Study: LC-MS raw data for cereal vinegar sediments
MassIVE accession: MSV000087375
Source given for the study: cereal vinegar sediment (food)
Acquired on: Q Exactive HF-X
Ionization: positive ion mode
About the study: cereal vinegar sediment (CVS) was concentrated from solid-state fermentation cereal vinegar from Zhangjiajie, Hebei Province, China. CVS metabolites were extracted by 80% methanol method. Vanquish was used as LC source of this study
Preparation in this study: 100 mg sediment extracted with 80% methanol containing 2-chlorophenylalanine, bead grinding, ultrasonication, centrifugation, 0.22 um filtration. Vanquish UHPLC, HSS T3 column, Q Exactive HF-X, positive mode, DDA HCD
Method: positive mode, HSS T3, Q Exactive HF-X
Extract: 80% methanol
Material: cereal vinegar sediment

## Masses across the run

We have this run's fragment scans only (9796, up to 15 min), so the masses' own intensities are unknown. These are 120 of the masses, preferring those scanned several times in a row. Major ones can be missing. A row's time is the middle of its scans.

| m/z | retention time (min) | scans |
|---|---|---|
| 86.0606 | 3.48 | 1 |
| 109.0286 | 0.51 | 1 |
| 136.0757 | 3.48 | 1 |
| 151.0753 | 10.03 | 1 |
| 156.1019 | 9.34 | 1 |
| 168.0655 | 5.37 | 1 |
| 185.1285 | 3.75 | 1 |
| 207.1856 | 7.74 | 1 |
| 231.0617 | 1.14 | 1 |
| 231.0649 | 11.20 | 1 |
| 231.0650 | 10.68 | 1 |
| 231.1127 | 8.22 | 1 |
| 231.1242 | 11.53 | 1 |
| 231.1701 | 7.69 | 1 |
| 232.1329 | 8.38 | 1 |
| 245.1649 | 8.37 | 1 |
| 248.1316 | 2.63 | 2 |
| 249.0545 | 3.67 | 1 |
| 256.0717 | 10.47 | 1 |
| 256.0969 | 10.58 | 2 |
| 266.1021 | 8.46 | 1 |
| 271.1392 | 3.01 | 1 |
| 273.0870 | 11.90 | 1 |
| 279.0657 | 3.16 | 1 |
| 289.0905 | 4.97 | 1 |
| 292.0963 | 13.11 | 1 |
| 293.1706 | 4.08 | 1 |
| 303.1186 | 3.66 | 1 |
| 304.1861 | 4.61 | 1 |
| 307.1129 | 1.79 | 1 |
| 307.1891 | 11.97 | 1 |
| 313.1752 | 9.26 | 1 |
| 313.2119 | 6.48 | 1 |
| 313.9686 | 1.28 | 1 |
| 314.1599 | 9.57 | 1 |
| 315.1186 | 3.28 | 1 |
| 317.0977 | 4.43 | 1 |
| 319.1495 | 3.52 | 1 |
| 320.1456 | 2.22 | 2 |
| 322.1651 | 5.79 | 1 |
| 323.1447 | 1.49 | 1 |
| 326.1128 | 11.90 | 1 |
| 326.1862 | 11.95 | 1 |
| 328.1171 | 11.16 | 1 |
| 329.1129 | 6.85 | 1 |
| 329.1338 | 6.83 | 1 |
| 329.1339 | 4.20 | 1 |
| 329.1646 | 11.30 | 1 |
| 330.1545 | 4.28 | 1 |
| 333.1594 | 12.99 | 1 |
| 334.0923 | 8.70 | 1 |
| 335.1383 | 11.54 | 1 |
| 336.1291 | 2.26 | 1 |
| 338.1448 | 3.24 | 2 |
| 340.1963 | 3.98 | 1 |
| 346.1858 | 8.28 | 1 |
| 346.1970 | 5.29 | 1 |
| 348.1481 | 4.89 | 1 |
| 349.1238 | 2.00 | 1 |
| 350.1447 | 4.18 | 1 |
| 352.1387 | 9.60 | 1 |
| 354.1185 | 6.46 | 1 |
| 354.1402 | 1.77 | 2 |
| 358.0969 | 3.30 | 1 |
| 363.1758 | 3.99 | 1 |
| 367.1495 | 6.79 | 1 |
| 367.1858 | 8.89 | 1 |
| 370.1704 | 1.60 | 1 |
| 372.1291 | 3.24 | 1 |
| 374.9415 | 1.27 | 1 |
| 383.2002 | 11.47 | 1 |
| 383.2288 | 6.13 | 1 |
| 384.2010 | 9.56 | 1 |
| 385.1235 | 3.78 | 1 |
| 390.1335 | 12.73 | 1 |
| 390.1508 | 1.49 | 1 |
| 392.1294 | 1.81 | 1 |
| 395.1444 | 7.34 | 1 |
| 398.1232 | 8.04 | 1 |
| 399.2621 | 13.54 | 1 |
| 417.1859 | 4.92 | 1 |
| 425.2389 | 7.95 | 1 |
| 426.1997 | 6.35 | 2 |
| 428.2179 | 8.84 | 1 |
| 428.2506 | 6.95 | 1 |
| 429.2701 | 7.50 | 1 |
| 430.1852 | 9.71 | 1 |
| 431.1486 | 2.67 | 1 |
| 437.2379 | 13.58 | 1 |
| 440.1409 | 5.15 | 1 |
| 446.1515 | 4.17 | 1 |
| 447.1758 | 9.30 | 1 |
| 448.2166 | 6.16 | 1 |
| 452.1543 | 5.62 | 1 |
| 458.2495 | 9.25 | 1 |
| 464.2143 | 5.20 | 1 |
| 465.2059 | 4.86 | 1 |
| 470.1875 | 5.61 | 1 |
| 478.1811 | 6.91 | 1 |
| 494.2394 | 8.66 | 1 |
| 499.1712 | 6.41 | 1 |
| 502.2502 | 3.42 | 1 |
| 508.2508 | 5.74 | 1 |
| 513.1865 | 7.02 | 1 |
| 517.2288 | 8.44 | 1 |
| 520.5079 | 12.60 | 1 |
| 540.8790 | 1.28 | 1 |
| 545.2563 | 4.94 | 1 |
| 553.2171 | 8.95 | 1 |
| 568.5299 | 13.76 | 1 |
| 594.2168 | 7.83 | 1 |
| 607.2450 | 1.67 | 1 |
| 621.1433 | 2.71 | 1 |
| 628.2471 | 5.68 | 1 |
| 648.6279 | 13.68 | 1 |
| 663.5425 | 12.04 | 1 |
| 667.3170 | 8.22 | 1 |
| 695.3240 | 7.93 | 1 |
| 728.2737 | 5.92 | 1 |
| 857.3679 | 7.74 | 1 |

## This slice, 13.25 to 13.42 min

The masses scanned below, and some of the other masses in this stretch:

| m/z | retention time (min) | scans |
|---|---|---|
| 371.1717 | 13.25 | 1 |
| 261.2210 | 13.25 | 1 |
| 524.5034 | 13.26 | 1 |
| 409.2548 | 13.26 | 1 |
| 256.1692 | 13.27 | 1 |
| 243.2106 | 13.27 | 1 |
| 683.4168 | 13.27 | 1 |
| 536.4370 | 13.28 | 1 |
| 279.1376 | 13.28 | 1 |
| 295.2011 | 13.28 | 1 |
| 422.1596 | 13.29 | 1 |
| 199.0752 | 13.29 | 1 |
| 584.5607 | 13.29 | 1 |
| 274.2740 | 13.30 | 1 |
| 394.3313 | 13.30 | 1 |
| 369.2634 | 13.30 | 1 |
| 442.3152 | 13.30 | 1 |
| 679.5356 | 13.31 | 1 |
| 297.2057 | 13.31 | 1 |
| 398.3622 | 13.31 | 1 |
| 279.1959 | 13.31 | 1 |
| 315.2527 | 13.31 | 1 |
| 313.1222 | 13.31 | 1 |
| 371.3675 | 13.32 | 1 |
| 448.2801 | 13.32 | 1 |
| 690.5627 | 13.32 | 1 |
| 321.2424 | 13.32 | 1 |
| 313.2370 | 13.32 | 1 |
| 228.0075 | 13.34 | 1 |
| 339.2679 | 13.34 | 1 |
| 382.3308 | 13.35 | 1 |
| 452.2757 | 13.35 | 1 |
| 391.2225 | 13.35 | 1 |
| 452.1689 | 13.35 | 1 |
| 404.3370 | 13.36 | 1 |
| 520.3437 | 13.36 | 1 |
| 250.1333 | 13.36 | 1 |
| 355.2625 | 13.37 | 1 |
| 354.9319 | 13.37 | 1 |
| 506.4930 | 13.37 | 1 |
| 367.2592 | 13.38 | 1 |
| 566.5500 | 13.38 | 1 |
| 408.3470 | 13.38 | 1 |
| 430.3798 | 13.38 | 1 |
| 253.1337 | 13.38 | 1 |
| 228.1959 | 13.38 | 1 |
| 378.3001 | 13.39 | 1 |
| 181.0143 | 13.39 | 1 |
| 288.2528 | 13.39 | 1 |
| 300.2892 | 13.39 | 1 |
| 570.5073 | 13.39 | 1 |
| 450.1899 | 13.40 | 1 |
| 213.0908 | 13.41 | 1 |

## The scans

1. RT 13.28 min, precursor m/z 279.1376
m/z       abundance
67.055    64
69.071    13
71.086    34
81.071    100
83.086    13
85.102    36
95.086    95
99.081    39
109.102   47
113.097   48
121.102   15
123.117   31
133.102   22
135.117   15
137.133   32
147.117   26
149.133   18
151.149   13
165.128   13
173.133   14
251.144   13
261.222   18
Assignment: Ion formula C19H19O2+; adduct and structure open.
Peaks: 67.055 C5H7+; 69.071 C5H9+; 71.086 C5H11+; 81.071 C6H9+; 83.086 C6H11+; 95.086 C7H11+; 99.081 C6H11O+; 109.102 C8H13+; 113.097 C7H13O+; 121.102 C9H13+; 133.102 C10H13+; 147.117 C11H15+; 251.144 C18H19O+ (CO lost)

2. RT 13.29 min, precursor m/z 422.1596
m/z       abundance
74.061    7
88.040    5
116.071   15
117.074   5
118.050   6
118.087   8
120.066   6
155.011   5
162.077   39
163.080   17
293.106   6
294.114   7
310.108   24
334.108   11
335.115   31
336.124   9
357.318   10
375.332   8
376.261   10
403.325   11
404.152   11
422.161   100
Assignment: Tentative composition C24H24NO6+.
Peaks: 74.061 C3H8NO+; 88.040 C3H6NO2+; 116.071 C5H10NO2+; 118.050 C4H8NO3+; 118.087 C5H12NO2+; 120.066 C4H10NO3+; 162.077 C6H12NO4+; 293.106 C18H15NO3+•; 294.114 C18H16NO3+; 310.108 C18H16NO4+; 334.108 C20H16NO4+ (C4H8O2 lost); 335.115 C20H17NO4+•; 336.124 C20H18NO4+ (C4H6O2 lost); 404.152 C24H22NO5+ (H2O lost); 422.161 C24H24NO6+ (precursor)

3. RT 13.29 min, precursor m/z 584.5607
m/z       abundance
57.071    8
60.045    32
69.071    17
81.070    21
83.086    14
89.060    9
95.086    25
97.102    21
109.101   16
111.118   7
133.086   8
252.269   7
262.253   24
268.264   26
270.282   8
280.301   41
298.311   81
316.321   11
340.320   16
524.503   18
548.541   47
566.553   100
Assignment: Likely formula C36H73NO4 ([M+H]+, ion C36H74NO4+). Class: Sphingolipids.
Peaks: 57.071 C4H9+; 60.045 C2H6NO+; 69.071 C5H9+; 81.070 C6H9+; 83.086 C6H11+; 95.086 C7H11+; 97.102 C7H13+; 109.101 C8H13+; 111.118 C8H15+; 268.264 C17H34NO+; 280.301 C19H38N+; 298.311 C19H40NO+; 548.541 C36H70NO2+ (2 H2O lost); 566.553 C36H72NO3+ (H2O lost)

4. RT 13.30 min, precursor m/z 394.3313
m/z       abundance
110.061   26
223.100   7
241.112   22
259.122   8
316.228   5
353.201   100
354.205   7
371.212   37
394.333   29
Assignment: Tentative composition C24H44NO3+. Much of the strong signal is not assigned to this ion.

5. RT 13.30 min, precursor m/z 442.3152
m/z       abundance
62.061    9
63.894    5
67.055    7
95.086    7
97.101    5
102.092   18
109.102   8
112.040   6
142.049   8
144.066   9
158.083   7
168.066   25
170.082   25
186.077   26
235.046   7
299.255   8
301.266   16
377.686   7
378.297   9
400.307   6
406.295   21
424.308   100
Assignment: Tentative composition C24H44NO6+.
Peaks: 62.061 C2H8NO+; 67.055 C5H7+; 95.086 C7H11+; 97.101 C7H13+; 102.092 C5H12NO+; 109.102 C8H13+; 112.040 C5H6NO2+; 144.066 C6H10NO3+; 158.083 C7H12NO3+; 168.066 C8H10NO3+; 170.082 C8H12NO3+; 186.077 C8H12NO4+; 400.307 C22H42NO5+ (C2H2O lost); 424.308 C24H42NO5+ (H2O lost)

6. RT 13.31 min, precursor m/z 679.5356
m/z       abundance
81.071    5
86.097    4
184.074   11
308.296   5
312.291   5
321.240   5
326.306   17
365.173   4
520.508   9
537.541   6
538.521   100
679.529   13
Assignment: Ion formula C36H76N2O7P+; adduct and structure open. Class: Organic phosphoric acids and derivatives.
Peaks: 81.071 C6H9+; 86.097 C5H12N+; 184.074 C5H15NO4P+; 308.296 C20H38NO+; 312.291 C19H38NO2+; 326.306 C20H40NO2+; 538.521 C34H68NO3+

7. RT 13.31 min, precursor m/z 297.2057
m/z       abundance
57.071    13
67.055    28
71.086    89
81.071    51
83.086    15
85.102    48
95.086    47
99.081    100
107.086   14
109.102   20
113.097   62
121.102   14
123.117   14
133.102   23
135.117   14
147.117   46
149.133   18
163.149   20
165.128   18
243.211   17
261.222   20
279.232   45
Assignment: Tentative composition C17H29O4+.
Peaks: 57.071 C4H9+; 67.055 C5H7+; 71.086 C5H11+; 81.071 C6H9+; 83.086 C6H11+; 85.102 C6H13+; 95.086 C7H11+; 99.081 C6H11O+; 107.086 C8H11+; 109.102 C8H13+; 113.097 C7H13O+; 121.102 C9H13+; 123.117 C9H15+; 133.102 C10H13+; 135.117 C10H15+; 147.117 C11H15+; 149.133 C11H17+; 163.149 C12H19+; 165.128 C11H17O+

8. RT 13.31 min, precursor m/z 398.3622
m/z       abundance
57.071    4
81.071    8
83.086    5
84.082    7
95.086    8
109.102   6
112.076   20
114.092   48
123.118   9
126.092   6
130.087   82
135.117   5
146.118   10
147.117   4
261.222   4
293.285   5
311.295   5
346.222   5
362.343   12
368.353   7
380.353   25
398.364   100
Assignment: Ion formula C24H48NO3+; adduct and structure open.
Peaks: 57.071 C4H9+; 81.071 C6H9+; 83.086 C6H11+; 84.082 C5H10N+; 95.086 C7H11+; 109.102 C8H13+; 112.076 C6H10NO+; 114.092 C6H12NO+; 123.118 C9H15+; 126.092 C7H12NO+; 130.087 C6H12NO2+; 135.117 C10H15+; 146.118 C7H16NO2+; 147.117 C11H15+; 293.285 C20H37O+; 311.295 C20H39O2+ (C4H9NO lost); 362.343 C24H44NO+ (2 H2O lost); 368.353 C23H46NO2+ (CH2O lost); 380.353 C24H46NO2+ (H2O lost); 398.364 C24H48NO3+ (precursor)

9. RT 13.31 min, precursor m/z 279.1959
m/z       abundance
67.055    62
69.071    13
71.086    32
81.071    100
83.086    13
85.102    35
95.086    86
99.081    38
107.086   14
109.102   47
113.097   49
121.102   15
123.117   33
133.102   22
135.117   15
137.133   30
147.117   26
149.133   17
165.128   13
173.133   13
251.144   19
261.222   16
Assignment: Ion formula C17H27O3+; adduct and structure open.
Peaks: 67.055 C5H7+; 69.071 C5H9+; 71.086 C5H11+; 81.071 C6H9+; 83.086 C6H11+; 85.102 C6H13+; 95.086 C7H11+; 99.081 C6H11O+; 107.086 C8H11+; 109.102 C8H13+; 113.097 C7H13O+; 121.102 C9H13+; 123.117 C9H15+; 133.102 C10H13+; 135.117 C10H15+; 137.133 C10H17+; 147.117 C11H15+; 149.133 C11H17+; 165.128 C11H17O+; 173.133 C13H17+

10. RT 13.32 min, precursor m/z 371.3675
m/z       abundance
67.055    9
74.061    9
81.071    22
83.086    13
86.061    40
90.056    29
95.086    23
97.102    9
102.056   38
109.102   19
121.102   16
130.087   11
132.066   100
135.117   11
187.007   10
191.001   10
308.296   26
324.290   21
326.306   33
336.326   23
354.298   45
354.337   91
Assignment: By mass alone: 135.117 C10H15+, 132.066 C5H10NO3+, 130.087 C6H12NO2+, 121.102 C9H13+, 109.102 C8H13+, 102.056 C4H8NO2+, 97.102 C7H13+, 95.086 C7H11+, 90.056 C3H8NO2+, 86.061 C4H8NO+, 83.086 C6H11+, 81.071 C6H9+, 74.061 C3H8NO+, 67.055 C5H7+. No formula scored well. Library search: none.

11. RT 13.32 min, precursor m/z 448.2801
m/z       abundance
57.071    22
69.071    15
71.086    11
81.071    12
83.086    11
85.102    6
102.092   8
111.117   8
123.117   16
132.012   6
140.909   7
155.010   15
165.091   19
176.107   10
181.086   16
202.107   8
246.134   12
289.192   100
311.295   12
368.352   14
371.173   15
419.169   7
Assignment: Tentative composition C24H38N3O5+.
Peaks: 57.071 C4H9+; 69.071 C5H9+; 71.086 C5H11+; 81.071 C6H9+; 83.086 C6H11+; 85.102 C6H13+; 102.092 C5H12NO+; 111.117 C8H15+; 123.117 C9H15+; 165.091 C10H13O2+; 181.086 C10H13O3+; 202.107 C9H16NO4+; 246.134 C11H20NO5+; 289.192 C17H25N2O2+

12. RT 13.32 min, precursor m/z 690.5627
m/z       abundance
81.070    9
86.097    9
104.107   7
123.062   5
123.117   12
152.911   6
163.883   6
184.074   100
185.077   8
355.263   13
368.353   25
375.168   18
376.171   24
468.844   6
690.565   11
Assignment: By mass alone: 123.117 C9H15+, 104.107 C5H14NO+, 86.097 C5H12N+, 81.070 C6H9+. No formula scored well. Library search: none.

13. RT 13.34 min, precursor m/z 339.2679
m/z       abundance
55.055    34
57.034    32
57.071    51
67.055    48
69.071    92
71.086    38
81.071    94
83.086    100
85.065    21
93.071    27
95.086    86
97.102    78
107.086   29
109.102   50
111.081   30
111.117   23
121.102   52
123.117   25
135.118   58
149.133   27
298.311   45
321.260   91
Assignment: Tentative composition C24H35O+.
Peaks: 55.055 C4H7+; 57.034 C3H5O+; 57.071 C4H9+; 67.055 C5H7+; 69.071 C5H9+; 71.086 C5H11+; 81.071 C6H9+; 83.086 C6H11+; 85.065 C5H9O+; 93.071 C7H9+; 95.086 C7H11+; 97.102 C7H13+; 107.086 C8H11+; 109.102 C8H13+; 111.081 C7H11O+; 111.117 C8H15+; 121.102 C9H13+; 123.117 C9H15+; 135.118 C10H15+; 149.133 C11H17+; 321.260 C24H33+ (H2O lost)

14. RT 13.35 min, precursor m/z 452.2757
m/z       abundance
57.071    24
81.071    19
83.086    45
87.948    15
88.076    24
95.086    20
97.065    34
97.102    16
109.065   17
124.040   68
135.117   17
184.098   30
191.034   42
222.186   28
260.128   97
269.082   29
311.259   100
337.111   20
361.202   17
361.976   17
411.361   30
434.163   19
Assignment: LPE 16:1, C21H42NO7P, [M+H]+; lysophosphatidylethanolamine by its class-specific fragments. The chain is known only by its carbons and double bonds.
Peaks: 57.071 C4H9+; 81.071 C6H9+; 83.086 C6H11+; 88.076 C4H10NO+; 95.086 C7H11+; 97.065 C6H9O+; 97.102 C7H13+; 109.065 C7H9O+; 124.040 C6H6NO2+; 135.117 C10H15+; 184.098 C9H14NO3+; 191.034 C10H7O4+; 222.186 C14H24NO+; 260.128 C8H23NO6P+; 311.259 C19H35O3+

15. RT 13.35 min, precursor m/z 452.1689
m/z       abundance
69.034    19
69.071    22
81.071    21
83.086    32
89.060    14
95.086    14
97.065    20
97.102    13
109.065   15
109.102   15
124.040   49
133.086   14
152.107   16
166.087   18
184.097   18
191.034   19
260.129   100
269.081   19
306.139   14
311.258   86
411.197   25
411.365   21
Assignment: By mass alone: 124.040 C6H6NO2+, 109.102 C8H13+, 109.065 C7H9O+, 97.102 C7H13+, 97.065 C6H9O+, 95.086 C7H11+, 89.060 C4H9O2+, 83.086 C6H11+, 81.071 C6H9+, 69.071 C5H9+, 69.034 C4H5O+. No formula scored well. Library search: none.

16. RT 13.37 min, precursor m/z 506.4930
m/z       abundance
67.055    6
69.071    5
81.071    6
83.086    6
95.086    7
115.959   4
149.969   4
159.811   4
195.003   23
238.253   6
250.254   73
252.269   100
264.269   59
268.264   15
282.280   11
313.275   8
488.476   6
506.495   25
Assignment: Cer 33:1;O2, C33H65NO3, [M+H-H2O]+; ceramide by its class-specific fragments.
Peaks: 67.055 C5H7+; 69.071 C5H9+; 81.071 C6H9+; 83.086 C6H11+; 95.086 C7H11+; 238.253 C16H32N+; 250.254 C17H32N+; 252.269 C17H34N+; 264.269 C18H34N+; 268.264 C17H34NO+; 282.280 C18H36NO+; 506.495 C33H64NO2+ (precursor)

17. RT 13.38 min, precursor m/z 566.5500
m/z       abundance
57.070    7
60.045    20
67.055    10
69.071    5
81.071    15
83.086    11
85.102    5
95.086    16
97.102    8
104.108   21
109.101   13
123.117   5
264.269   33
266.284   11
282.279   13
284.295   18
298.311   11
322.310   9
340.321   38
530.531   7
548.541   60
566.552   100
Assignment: Elutes with scan 3, and the two masses fit one molecule, C36H73NO4, as [M+H]+ there and [M+H-H2O]+ here. Without that clue: Lipid: Cer 18:1;O2/18:0 (C36H71NO3, [M+H]+). Double-bond positions are not determined.
Peaks: 57.070 C4H9+; 60.045 C2H6NO+; 67.055 C5H7+; 69.071 C5H9+; 81.071 C6H9+; 83.086 C6H11+; 85.102 C6H13+; 95.086 C7H11+; 97.102 C7H13+; 109.101 C8H13+; 123.117 C9H15+; 264.269 C18H34N+; 282.279 C18H36NO+; 284.295 C18H38NO+; 298.311 C19H40NO+; 340.321 C21H42NO2+; 530.531 C36H68NO+ (2 H2O lost); 548.541 C36H70NO2+ (H2O lost); 566.552 C36H72NO3+ (precursor)

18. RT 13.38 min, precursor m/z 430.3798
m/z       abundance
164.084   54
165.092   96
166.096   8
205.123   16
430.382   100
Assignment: No formula scored well. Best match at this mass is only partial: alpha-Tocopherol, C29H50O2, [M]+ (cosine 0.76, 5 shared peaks).

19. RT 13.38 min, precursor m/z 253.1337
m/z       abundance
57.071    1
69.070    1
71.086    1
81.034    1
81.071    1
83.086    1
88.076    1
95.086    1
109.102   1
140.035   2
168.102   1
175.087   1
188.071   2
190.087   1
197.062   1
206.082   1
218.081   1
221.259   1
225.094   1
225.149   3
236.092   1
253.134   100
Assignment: Losses from the precursor: C6H6 to 175.087. By mass alone: 109.102 C8H13+, 95.086 C7H11+, 88.076 C4H10NO+, 83.086 C6H11+, 81.071 C6H9+, 81.034 C5H5O+, 71.086 C5H11+, 69.070 C5H9+, 57.071 C4H9+. No formula scored well. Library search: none.

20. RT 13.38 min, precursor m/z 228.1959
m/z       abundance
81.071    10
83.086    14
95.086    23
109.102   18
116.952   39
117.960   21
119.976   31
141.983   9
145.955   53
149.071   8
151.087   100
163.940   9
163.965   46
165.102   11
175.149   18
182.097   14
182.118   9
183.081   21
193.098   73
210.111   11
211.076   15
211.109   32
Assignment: Tentative composition C13H26NO2+. Much of the strong signal is not assigned to this ion.

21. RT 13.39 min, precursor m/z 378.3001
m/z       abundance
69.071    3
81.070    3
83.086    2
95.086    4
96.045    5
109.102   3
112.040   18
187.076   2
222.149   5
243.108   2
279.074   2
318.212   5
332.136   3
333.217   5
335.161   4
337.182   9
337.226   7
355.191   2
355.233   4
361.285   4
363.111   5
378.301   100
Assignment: Tentative composition C23H40NO3+.

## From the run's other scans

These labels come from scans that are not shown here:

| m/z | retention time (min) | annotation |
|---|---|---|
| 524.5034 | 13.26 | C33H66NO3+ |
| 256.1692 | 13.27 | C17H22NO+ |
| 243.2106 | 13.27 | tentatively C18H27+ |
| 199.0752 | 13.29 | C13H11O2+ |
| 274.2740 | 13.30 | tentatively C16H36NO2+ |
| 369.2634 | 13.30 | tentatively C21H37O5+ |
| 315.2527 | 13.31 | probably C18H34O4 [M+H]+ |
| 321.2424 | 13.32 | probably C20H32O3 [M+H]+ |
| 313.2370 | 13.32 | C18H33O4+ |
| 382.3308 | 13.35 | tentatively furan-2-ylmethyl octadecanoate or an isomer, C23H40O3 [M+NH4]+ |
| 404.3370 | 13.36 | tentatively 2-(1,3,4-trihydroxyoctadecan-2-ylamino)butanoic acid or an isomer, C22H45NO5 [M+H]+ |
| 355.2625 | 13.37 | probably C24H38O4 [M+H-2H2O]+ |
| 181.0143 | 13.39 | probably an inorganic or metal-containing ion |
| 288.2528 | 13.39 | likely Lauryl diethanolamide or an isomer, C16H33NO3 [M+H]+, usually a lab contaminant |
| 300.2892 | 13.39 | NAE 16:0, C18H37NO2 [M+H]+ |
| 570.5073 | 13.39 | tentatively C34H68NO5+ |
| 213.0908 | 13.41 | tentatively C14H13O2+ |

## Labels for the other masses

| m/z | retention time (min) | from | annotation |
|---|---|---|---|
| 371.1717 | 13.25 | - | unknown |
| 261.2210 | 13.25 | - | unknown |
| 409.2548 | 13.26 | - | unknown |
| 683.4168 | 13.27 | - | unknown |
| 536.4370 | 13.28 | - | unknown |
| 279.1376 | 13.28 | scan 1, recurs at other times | C19H19O2+ (perhaps background, or a peak's tail) |
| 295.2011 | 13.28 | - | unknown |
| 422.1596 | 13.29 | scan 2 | tentatively C24H24NO6+ |
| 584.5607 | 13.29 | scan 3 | probably C36H73NO4 [M+H]+ |
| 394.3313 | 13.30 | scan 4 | tentatively C24H44NO3+ (the spectrum may be mixed) |
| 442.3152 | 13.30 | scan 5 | tentatively C24H44NO6+ |
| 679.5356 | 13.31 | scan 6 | C36H76N2O7P+ |
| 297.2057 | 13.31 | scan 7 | tentatively C17H29O4+ |
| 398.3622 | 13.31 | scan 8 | C24H48NO3+ |
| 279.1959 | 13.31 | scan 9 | C17H27O3+ |
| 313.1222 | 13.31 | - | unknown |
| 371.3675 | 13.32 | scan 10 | unknown |
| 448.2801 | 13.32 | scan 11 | tentatively C24H38N3O5+ |
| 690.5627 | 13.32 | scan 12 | unknown |
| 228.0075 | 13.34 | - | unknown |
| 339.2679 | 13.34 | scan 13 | tentatively C24H35O+ |
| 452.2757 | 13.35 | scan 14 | LPE 16:1, C21H42NO7P [M+H]+ |
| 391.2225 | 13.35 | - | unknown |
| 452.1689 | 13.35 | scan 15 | unknown |
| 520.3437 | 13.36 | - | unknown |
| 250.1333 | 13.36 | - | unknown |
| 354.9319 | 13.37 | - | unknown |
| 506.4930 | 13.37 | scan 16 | Cer 33:1;O2, C33H65NO3 [M+H-H2O]+ |
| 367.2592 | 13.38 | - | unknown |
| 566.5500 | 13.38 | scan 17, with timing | Cer 18:1;O2/18:0, C36H71NO3 [M+H]+, though it may just be [M+H-H2O]+ of the molecule that gives 584.5607 (C36H73NO4) |
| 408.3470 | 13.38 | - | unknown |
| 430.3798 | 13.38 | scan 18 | unknown |
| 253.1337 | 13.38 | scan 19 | unknown |
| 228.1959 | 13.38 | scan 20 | tentatively C13H26NO2+ (the spectrum may be mixed) |
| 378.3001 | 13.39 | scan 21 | tentatively C23H40NO3+ |
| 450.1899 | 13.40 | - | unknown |